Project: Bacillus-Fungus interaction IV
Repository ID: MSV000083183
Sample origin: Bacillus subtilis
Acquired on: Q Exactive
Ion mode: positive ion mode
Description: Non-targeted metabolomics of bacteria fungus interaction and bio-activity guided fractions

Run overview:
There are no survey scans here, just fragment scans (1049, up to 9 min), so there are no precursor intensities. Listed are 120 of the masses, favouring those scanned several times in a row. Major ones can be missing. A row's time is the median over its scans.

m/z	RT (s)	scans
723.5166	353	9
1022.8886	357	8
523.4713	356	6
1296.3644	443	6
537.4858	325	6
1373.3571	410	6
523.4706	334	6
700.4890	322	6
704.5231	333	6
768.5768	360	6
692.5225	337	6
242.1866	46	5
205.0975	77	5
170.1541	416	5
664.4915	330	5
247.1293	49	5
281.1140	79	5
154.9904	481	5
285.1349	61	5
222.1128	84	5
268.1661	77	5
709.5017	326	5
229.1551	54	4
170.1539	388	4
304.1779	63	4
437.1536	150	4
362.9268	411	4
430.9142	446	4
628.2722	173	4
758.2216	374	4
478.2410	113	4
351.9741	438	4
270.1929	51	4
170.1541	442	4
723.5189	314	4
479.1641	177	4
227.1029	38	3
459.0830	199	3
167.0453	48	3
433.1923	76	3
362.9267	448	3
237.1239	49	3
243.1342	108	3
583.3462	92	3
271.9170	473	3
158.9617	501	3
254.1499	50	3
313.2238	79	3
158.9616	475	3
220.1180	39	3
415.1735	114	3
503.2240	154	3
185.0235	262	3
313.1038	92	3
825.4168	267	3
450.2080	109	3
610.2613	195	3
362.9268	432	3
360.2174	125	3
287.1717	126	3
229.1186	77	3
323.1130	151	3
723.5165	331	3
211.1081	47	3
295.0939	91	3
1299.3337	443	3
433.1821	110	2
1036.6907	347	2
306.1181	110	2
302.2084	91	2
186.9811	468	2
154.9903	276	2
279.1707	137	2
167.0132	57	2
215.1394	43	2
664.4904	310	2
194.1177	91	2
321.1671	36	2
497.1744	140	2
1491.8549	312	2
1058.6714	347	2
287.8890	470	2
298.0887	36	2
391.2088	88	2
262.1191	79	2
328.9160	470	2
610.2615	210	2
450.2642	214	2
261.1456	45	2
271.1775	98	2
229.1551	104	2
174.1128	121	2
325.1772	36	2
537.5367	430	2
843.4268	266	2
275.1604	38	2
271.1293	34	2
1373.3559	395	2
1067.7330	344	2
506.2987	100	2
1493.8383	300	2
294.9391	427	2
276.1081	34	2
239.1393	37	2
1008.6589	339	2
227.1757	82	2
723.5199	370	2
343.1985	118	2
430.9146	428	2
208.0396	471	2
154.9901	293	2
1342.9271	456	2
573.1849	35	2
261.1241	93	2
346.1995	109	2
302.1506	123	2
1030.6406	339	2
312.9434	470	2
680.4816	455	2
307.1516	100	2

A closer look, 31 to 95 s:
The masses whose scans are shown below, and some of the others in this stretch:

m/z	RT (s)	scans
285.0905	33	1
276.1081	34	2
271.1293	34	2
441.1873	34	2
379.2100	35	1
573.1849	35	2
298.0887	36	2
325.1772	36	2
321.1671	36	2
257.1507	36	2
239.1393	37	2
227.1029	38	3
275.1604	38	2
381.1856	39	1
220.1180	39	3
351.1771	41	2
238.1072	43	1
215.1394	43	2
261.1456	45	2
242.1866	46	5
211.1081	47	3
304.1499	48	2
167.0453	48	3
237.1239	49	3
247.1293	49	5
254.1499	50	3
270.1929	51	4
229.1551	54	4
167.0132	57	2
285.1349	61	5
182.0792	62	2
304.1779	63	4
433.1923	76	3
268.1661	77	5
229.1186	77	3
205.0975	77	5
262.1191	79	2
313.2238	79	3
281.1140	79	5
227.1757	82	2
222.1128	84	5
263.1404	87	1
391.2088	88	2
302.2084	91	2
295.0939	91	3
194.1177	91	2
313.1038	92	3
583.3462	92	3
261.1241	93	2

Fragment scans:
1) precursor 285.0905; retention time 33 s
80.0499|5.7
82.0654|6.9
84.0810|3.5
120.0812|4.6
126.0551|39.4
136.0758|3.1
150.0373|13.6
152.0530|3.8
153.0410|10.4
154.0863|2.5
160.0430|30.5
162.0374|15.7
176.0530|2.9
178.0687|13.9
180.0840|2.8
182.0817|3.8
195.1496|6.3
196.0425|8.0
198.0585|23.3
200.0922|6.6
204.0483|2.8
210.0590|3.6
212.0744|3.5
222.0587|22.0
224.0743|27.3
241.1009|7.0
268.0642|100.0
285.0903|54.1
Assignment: Ion formula probably C12H17N2O4S+. (p = 0.76).
Annotated peaks: 285.0903 = C12H17N2O4S+ precursor | 268.0642 = C12H14NO4S+ (loss of NH3) | 241.1009 = C11H17N2O2S+ (loss of CO2) | 224.0743 = C11H14NO2S+ (loss of CH3NO2) | 222.0587 = C11H12NO2S+ (loss of CH5NO2) | 200.0922 = C9H14NO4+ (loss of C3H3NS) | 198.0585 = C9H12NO2S+ (loss of C3H5NO2) | 196.0425 = C9H10NO2S+ (loss of C3H7NO2) | 178.0687 = C10H12NS+ | 162.0374 = C9H8NS+ | 160.0430 = C6H10NO2S+ | 150.0373 = C8H8NS+ | 126.0551 = C6H8NO2+ | 120.0812 = C8H10N+ | 82.0654 = C5H8N+ | 80.0499 = C5H6N+

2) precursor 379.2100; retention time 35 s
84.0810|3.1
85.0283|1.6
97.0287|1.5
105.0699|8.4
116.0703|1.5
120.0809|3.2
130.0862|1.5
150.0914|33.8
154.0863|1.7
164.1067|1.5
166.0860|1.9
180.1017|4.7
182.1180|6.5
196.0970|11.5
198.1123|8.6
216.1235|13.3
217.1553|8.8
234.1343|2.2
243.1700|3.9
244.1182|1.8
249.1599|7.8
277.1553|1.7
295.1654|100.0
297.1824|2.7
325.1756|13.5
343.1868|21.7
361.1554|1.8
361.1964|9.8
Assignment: Ion C16H31N2O8+, likely [M+H]+ of C16H30N2O8; structure open. (p = 0.98). Likely class: Carboxylic acids and derivatives.
Structure candidates for C16H30N2O8 [M+H]+, most likely first: CC(C)C(NC(=O)C(NCC(=O)C(O)C(O)C(O)CO)C(C)C)C(=O)O (in silico) (15%) | CC(C)C(NC(=O)C(NCC1(O)OCC(O)C(O)C1O)C(C)C)C(=O)O (in silico) (4%) | something else (81%)
Annotated peaks: 361.1964 = C16H29N2O7+ (loss of H2O) | 343.1868 = C16H27N2O6+ (loss of 2 H2O) | 325.1756 = C16H25N2O5+ (loss of 3 H2O) | 295.1654 = C15H23N2O4+ | 249.1599 = C14H21N2O2+ | 217.1553 = C10H21N2O3+ | 216.1235 = C10H18NO4+ | 198.1123 = C10H16NO3+ | 196.0970 = C10H14NO3+ | 182.1180 = C10H16NO2+ | 180.1017 = C10H14NO2+ | 150.0914 = C9H12NO+ | 105.0699 = C8H9+

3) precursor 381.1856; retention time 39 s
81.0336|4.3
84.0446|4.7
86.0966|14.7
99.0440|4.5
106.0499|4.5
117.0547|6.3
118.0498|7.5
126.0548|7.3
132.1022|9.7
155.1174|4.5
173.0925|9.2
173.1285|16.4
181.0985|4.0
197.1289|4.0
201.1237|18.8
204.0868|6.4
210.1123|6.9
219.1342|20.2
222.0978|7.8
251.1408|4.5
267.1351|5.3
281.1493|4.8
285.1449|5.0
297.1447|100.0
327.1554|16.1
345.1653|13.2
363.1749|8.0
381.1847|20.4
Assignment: Ion C15H29N2O9+, likely [M+H]+ of C15H28N2O9; structure open. (p = 0.94). Likely class: Carboxylic acids and derivatives.
Structure candidates for C15H28N2O9 [M+H]+, most likely first: CC(C)CC(NC(=O)C(CO)NCC(=O)C(O)C(O)C(O)CO)C(=O)O (in silico) (10%) | something else (90%)
Annotated peaks: 381.1847 = C15H29N2O9+ precursor | 363.1749 = C15H27N2O8+ (loss of H2O) | 345.1653 = C15H25N2O7+ (loss of 2 H2O) | 327.1554 = C15H23N2O6+ (loss of 3 H2O) | 297.1447 = C14H21N2O5+ | 285.1449 = C13H21N2O5+ | 281.1493 = C14H21N2O4+ | 267.1351 = C13H19N2O4+ | 222.0978 = C8H16NO6+ | 219.1342 = C9H19N2O4+ | 204.0868 = C8H14NO5+ | 201.1237 = C9H17N2O3+ | 197.1289 = C10H17N2O2+ | 173.1285 = C8H17N2O2+ | 173.0925 = C7H13N2O3+ | 155.1174 = C8H15N2O+ | 132.1022 = C6H14NO2+ | 126.0548 = C6H8NO2+ | 118.0498 = C4H8NO3+ | 117.0547 = C5H9O3+ | 106.0499 = C3H8NO3+ | 99.0440 = C5H7O2+ | 86.0966 = C5H12N+ | 84.0446 = C4H6NO+ | 81.0336 = C5H5O+

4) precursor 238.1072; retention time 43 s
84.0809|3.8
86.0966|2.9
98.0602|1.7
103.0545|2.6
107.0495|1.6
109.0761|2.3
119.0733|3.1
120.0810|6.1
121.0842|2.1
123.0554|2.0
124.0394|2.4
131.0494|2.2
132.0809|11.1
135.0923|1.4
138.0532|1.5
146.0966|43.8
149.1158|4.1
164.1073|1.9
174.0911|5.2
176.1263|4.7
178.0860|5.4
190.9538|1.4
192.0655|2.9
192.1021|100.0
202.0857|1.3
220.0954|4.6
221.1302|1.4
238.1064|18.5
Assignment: Ion C12H16NO4+, likely [M+H]+ of C12H15NO4; structure open. (p = 0.96).
Annotated peaks: 238.1064 = C12H16NO4+ precursor | 192.1021 = C11H14NO2+ (loss of CH2O2) | 178.0860 = C10H12NO2+ (loss of C2H4O2) | 174.0911 = C11H12NO+ (loss of CH2O2 + H2O) | 146.0966 = C10H12N+ (loss of C2H4O4) | 132.0809 = C9H10N+ | 120.0810 = C8H10N+

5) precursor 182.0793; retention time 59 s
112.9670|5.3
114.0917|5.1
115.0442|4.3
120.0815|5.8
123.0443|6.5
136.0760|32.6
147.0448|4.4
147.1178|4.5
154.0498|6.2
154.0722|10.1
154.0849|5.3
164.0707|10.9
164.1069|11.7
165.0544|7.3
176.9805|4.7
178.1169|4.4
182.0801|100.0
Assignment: Ion formula probably C7H13NNaO3+. A better scan would help confirm this.

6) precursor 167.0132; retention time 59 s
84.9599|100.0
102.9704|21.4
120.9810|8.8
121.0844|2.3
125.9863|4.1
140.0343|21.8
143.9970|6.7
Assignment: Likely calcium adduct ion: CaC5H7N2O2+. (p = 0.86)

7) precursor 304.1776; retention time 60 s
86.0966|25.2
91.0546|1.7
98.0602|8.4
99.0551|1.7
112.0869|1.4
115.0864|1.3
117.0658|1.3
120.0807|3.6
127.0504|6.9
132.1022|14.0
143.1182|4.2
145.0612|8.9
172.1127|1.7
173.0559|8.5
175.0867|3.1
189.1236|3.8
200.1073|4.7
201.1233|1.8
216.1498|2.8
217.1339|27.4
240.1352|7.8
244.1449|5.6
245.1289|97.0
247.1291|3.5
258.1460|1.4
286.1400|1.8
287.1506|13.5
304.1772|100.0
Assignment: Likely N=C(N)NCCCC1NC(=O)C(Cc2ccccc2)NC1=O or a close isomer (C15H21N5O2, [M+H]+). (p = 0.72). Likely class: Carboxylic acids and derivatives.
Annotated peaks: 304.1772 = C15H22N5O2+ precursor | 287.1506 = C15H19N4O2+ (loss of NH3) | 245.1289 = C14H17N2O2+ (loss of CH5N3) | 244.1449 = C14H18N3O+ (loss of CH4N2O) | 217.1339 = C13H17N2O+ (loss of C2H5N3O) | 200.1073 = C13H14NO+ | 143.1182 = C7H15N2O+ | 132.1022 = C6H14NO2+ | 127.0504 = C5H7N2O2+ | 98.0602 = C5H8NO+ | 86.0966 = C5H12N+

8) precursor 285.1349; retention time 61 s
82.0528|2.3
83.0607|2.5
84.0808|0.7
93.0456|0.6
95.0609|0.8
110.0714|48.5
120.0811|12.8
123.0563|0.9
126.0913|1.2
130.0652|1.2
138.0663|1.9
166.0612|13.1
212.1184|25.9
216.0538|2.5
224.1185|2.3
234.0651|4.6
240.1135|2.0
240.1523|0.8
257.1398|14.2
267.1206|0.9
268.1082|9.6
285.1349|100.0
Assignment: Likely CYCLO(-HIS-PHE), O=C1NC(Cc2cnc[nH]2)C(=O)NC1Cc1ccccc1 or a close isomer (C15H16N4O2, [M+H]+). (p = 0.71). Likely class: Carboxylic acids and derivatives.
Annotated peaks: 285.1349 = C15H17N4O2+ precursor | 268.1082 = C15H14N3O2+ (loss of NH3) | 257.1398 = C14H17N4O+ (loss of CO) | 240.1135 = C14H14N3O+ (loss of CH3NO) | 224.1185 = C14H14N3+ (loss of CH3NO2) | 212.1184 = C13H14N3+ (loss of C2H3NO2) | 166.0612 = C7H8N3O2+ | 120.0811 = C8H10N+ | 110.0714 = C5H8N3+ | 83.0607 = C4H7N2+

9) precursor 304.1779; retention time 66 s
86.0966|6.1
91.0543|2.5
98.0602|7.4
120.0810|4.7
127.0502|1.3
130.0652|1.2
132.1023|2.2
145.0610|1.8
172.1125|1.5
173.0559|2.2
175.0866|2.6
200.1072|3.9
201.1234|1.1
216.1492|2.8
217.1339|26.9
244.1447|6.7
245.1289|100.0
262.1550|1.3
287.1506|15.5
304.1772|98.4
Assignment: Likely N=C(N)NCCCC1NC(=O)C(Cc2ccccc2)NC1=O or a close isomer (C15H21N5O2, [M+H]+). (p = 0.75).
Annotated peaks: 304.1772 = C15H22N5O2+ precursor | 287.1506 = C15H19N4O2+ (loss of NH3) | 245.1289 = C14H17N2O2+ (loss of CH5N3) | 244.1447 = C14H18N3O+ (loss of CH4N2O) | 217.1339 = C13H17N2O+ (loss of C2H5N3O) | 120.0810 = C8H10N+ | 98.0602 = C5H8NO+ | 86.0966 = C5H12N+

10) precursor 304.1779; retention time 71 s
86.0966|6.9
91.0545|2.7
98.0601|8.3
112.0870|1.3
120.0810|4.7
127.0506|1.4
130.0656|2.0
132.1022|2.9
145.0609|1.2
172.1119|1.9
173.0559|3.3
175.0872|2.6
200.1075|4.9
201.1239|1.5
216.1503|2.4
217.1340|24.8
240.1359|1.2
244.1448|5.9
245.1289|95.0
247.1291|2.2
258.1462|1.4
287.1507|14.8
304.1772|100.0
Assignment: Likely N=C(N)NCCCC1NC(=O)C(Cc2ccccc2)NC1=O or a close isomer (C15H21N5O2, [M+H]+). (p = 0.74). Likely class: Carboxylic acids and derivatives.
Annotated peaks: 304.1772 = C15H22N5O2+ precursor | 287.1507 = C15H19N4O2+ (loss of NH3) | 245.1289 = C14H17N2O2+ (loss of CH5N3) | 244.1448 = C14H18N3O+ (loss of CH4N2O) | 217.1340 = C13H17N2O+ (loss of C2H5N3O) | 200.1075 = C13H14NO+ | 120.0810 = C8H10N+ | 98.0601 = C5H8NO+ | 86.0966 = C5H12N+

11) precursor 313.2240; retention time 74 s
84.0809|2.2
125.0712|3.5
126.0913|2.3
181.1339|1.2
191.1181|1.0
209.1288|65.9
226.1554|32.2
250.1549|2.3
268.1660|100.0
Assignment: Precursor loses C2H7N to 268.1660. Formula candidates: C15H29N4O3+, score 0.76. The first would be C15H28N4O3 as [M+H]+. If C15H29N4O3+: assigned ions: 268.1660 C13H22N3O3+, 226.1554 C11H20N3O2+, 209.1288 C11H17N2O2+. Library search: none.

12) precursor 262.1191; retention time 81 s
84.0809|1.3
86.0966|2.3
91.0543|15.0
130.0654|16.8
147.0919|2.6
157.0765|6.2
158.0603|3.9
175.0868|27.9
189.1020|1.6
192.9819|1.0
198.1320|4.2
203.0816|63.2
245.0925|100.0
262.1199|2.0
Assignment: The ion is C13H16N3O3+. (p = 1.00).
Annotated peaks: 262.1199 = C13H16N3O3+ precursor | 245.0925 = C13H13N2O3+ (loss of NH3) | 203.0816 = C11H11N2O2+ (loss of C2H5NO) | 175.0868 = C10H11N2O+ (loss of C3H5NO2) | 157.0765 = C10H9N2+ | 130.0654 = C9H8N+ | 91.0543 = C7H7+

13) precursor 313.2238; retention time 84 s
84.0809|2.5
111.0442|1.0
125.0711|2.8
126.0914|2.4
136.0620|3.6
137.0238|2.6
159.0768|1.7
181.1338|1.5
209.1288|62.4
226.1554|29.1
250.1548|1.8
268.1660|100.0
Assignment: Ion formula probably C15H29N4O3+. This ion alone may not settle the call. (p = 0.76).
Annotated peaks: 268.1660 = C13H22N3O3+ (loss of C2H7N) | 226.1554 = C11H20N3O2+ (loss of C4H9NO) | 209.1288 = C11H17N2O2+

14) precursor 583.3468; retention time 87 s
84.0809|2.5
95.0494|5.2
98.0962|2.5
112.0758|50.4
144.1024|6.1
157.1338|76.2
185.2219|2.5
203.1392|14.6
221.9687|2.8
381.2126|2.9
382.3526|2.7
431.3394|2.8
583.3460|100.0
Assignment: By mass alone: 157.1338 C8H17N2O+, 144.1024 C7H14NO2+, 112.0758 C6H10NO+, 95.0494 C6H7O+. Formula candidates: C27H47N6O8+, score 0.15. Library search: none.

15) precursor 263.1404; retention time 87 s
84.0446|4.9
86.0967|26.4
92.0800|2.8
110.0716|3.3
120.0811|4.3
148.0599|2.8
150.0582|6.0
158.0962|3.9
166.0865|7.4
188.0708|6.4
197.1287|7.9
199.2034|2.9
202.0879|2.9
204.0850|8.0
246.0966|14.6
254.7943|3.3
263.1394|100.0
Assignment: The ion is C14H19N2O3+. May be an in-source fragment. (p = 0.97).
Annotated peaks: 263.1394 = C14H19N2O3+ precursor | 197.1287 = C10H17N2O2+ (loss of C4H2O) | 188.0708 = C11H10NO2+ (loss of C3H9NO) | 166.0865 = C9H12NO2+ (loss of C5H7NO) | 158.0962 = C11H12N+ | 120.0811 = C8H10N+ | 86.0967 = C5H12N+ | 84.0446 = C4H6NO+

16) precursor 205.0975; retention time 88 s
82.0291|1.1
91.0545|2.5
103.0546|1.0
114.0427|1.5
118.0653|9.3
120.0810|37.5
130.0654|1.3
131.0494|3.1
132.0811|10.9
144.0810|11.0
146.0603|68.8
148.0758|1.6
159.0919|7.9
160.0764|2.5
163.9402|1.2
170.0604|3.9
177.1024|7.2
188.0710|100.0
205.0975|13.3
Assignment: The ion is C11H13N2O2+. May be an in-source fragment. (p = 1.00).
Annotated peaks: 205.0975 = C11H13N2O2+ precursor | 188.0710 = C11H10NO2+ (loss of NH3) | 177.1024 = C10H13N2O+ (loss of CO) | 159.0919 = C10H11N2+ (loss of CH2O2) | 146.0603 = C9H8NO+ (loss of C2H5NO) | 144.0810 = C10H10N+ (loss of CH3NO2) | 132.0811 = C9H10N+ (loss of C2H3NO2) | 120.0810 = C8H10N+ (loss of C3H3NO2) | 118.0653 = C8H8N+ (loss of C3H5NO2)

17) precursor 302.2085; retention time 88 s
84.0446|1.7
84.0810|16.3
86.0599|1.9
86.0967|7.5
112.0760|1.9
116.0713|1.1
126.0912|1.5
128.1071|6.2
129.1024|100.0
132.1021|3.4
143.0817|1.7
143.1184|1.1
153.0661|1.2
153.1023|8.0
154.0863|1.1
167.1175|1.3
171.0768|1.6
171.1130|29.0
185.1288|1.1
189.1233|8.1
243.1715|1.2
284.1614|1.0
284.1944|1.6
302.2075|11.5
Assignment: Ion C14H28N3O4+, likely [M+H]+ of C14H27N3O4; structure open. (p = 0.99).
Structure candidates for C14H27N3O4 [M+H]+, most likely first: CC(=O)NC(CCCCN)C(=O)NC(CC(C)C)C(=O)O (in silico) (8%) | CCC(C)C(NC(=O)C(CCCCN)NC(C)=O)C(=O)O (in silico) (3%) | something else (89%)
Annotated peaks: 302.2075 = C14H28N3O4+ precursor | 189.1233 = C8H17N2O3+ | 171.1130 = C8H15N2O2+ | 153.1023 = C8H13N2O+ | 129.1024 = C6H13N2O+ | 128.1071 = C7H14NO+ | 86.0967 = C5H12N+ | 84.0810 = C5H10N+

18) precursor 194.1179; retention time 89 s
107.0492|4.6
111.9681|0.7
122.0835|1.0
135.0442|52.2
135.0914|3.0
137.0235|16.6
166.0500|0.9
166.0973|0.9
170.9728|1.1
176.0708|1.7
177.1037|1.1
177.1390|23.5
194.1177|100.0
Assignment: The ion is C11H16NO2+. A better scan would help confirm this. (p = 0.96).
Annotated peaks: 194.1177 = C11H16NO2+ precursor | 135.0442 = C8H7O2+ (loss of C3H9N) | 107.0492 = C7H7O+ (loss of C4H9NO)

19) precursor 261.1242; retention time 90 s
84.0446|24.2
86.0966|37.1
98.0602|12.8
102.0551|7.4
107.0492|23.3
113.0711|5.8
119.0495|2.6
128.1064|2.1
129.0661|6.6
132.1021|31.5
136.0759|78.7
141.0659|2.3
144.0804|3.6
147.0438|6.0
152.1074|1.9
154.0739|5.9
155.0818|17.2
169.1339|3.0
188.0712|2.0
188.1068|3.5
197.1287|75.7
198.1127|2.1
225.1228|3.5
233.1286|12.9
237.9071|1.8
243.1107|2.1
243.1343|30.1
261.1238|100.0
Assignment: Likely cyclo(tyrosyl-prolyl), O=C1NC(Cc2ccc(O)cc2)C(=O)N2CCCC12 or a close isomer (C14H16N2O3, [M+H]+). (p = 0.86). Likely class: Carboxylic acids and derivatives.
Annotated peaks: 261.1238 = C14H17N2O3+ precursor | 233.1286 = C13H17N2O2+ (loss of CO) | 188.1068 = C12H14NO+ (loss of C2H3NO2) | 155.0818 = C7H11N2O2+ | 147.0438 = C9H7O2+ | 144.0804 = C10H10N+ | 136.0759 = C8H10NO+ | 129.0661 = C5H9N2O2+ | 113.0711 = C5H9N2O+ | 107.0492 = C7H7O+ | 102.0551 = C4H8NO2+ | 98.0602 = C5H8NO+ | 86.0966 = C5H12N+ | 84.0446 = C4H6NO+

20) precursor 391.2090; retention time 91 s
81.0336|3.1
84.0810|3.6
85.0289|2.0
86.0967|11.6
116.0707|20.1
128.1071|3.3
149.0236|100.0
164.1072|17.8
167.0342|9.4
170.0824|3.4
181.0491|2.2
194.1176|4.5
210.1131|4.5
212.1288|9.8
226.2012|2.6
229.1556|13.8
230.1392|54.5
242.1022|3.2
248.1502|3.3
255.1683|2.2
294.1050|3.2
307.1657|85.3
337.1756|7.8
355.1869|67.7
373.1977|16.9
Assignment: Ion formula probably C17H31N2O8+. (p = 0.68).
Annotated peaks: 373.1977 = C17H29N2O7+ (loss of H2O) | 355.1869 = C17H27N2O6+ (loss of 2 H2O) | 337.1756 = C17H25N2O5+ (loss of 3 H2O) | 307.1657 = C16H23N2O4+ | 230.1392 = C11H20NO4+ | 229.1556 = C11H21N2O3+ | 212.1288 = C11H18NO3+ | 210.1131 = C11H16NO3+ | 194.1176 = C11H16NO2+ | 167.0342 = C8H7O4+ | 164.1072 = C10H14NO+ | 149.0236 = C8H5O3+ | 116.0707 = C5H10NO2+ | 86.0967 = C5H12N+

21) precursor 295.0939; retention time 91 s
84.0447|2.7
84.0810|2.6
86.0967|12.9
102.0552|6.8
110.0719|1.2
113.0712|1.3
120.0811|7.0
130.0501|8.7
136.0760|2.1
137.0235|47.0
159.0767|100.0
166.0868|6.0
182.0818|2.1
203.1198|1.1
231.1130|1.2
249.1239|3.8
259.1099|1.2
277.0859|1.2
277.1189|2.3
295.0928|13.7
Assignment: Ion C13H15N2O6+, likely [M+H]+ of C13H14N2O6; structure open. (p = 0.78).
Annotated peaks: 295.0928 = C13H15N2O6+ precursor | 166.0868 = C9H12NO2+ | 159.0767 = C6H11N2O3+ | 137.0235 = C7H5O3+ | 130.0501 = C5H8NO3+ | 120.0811 = C8H10N+ | 102.0552 = C4H8NO2+

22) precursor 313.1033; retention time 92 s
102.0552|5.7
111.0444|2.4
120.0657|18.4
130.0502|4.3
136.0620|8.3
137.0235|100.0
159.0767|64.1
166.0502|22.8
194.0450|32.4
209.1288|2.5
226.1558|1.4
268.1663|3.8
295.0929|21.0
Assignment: [M+H]+ of C13H16N2O7; a weak lead is CC(O)C(NC(=O)CNC(=O)c1cccc(O)c1O)C(=O)O or something close to it. (p = 0.60). Likely class: Carboxylic acids and derivatives.
Annotated peaks: 295.0929 = C13H15N2O6+ (loss of H2O) | 194.0450 = C9H8NO4+ | 166.0502 = C8H8NO3+ | 159.0767 = C6H11N2O3+ | 137.0235 = C7H5O3+ | 130.0502 = C5H8NO3+ | 120.0657 = C4H10NO3+ | 102.0552 = C4H8NO2+

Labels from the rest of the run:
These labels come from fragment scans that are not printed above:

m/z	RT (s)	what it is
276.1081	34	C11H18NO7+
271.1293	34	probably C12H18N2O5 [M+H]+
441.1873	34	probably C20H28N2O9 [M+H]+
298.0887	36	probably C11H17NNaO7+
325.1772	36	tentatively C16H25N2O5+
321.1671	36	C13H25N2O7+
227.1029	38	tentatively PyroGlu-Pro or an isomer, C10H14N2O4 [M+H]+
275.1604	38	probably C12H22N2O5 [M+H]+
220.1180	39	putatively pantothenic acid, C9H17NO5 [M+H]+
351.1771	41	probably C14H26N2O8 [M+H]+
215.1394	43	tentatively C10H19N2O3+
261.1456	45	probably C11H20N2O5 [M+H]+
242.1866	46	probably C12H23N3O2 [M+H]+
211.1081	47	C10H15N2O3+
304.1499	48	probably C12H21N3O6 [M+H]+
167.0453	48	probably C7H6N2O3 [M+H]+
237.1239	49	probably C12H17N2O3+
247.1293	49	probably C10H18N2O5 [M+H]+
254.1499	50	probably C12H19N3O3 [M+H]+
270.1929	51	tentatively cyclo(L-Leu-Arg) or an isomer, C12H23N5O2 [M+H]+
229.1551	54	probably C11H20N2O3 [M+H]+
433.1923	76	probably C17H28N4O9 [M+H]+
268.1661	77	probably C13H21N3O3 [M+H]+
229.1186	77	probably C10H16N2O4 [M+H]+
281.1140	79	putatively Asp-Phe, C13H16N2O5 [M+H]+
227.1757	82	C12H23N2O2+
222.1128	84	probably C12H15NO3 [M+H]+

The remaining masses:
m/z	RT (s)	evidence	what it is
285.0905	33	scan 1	tentatively C12H17N2O4S+
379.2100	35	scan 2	probably C16H30N2O8 [M+H]+
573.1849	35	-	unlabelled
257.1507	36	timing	probably [M+H-H2O]+ of the molecule that gives 275.1604 (C12H22N2O5)
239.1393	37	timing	probably [M+H-2H2O]+ of the molecule that gives 275.1604 (C12H22N2O5)
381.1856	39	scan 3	probably C15H28N2O9 [M+H]+
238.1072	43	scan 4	probably C12H15NO4 [M+H]+
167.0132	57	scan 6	probably a calcium adduct ion
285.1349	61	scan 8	likely CYCLO(-HIS-PHE) or an isomer, C15H16N4O2 [M+H]+
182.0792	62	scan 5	tentatively C7H13NNaO3+
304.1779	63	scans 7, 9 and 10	likely N=C(N)NCCCC1NC(=O)C(Cc2ccccc2)NC1=O or an isomer, C15H21N5O2 [M+H]+
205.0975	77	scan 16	C11H13N2O2+
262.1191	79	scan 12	C13H16N3O3+
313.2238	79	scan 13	tentatively C15H29N4O3+
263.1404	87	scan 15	probably C14H19N2O3+
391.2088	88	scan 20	tentatively C17H31N2O8+
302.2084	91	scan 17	probably C14H27N3O4 [M+H]+
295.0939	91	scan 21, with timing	probably [M+H-H2O]+ of the molecule that gives 313.1038 (tentatively CC(O)C(NC(=O)CNC(=O)c1cccc(O)c1O)C(=O)O or an isomer)
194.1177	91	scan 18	probably C11H16NO2+
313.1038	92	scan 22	tentatively CC(O)C(NC(=O)CNC(=O)c1cccc(O)c1O)C(=O)O or an isomer, C13H16N2O7 [M+H]+
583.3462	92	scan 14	unlabelled
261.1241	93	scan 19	likely cyclo(tyrosyl-prolyl) or an isomer, C14H16N2O3 [M+H]+

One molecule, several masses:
- At 38 s, 3 masses probably come from one molecule, C12H22N2O5: 275.1604 [M+H]+, 257.1507 [M+H-H2O]+ and 239.1393 [M+H-2H2O]+.
- At 92 s, 2 masses probably come from one molecule, tentatively CC(O)C(NC(=O)CNC(=O)c1cccc(O)c1O)C(=O)O or an isomer (C13H16N2O7): 313.1038 [M+H]+ and 295.0939 [M+H-H2O]+.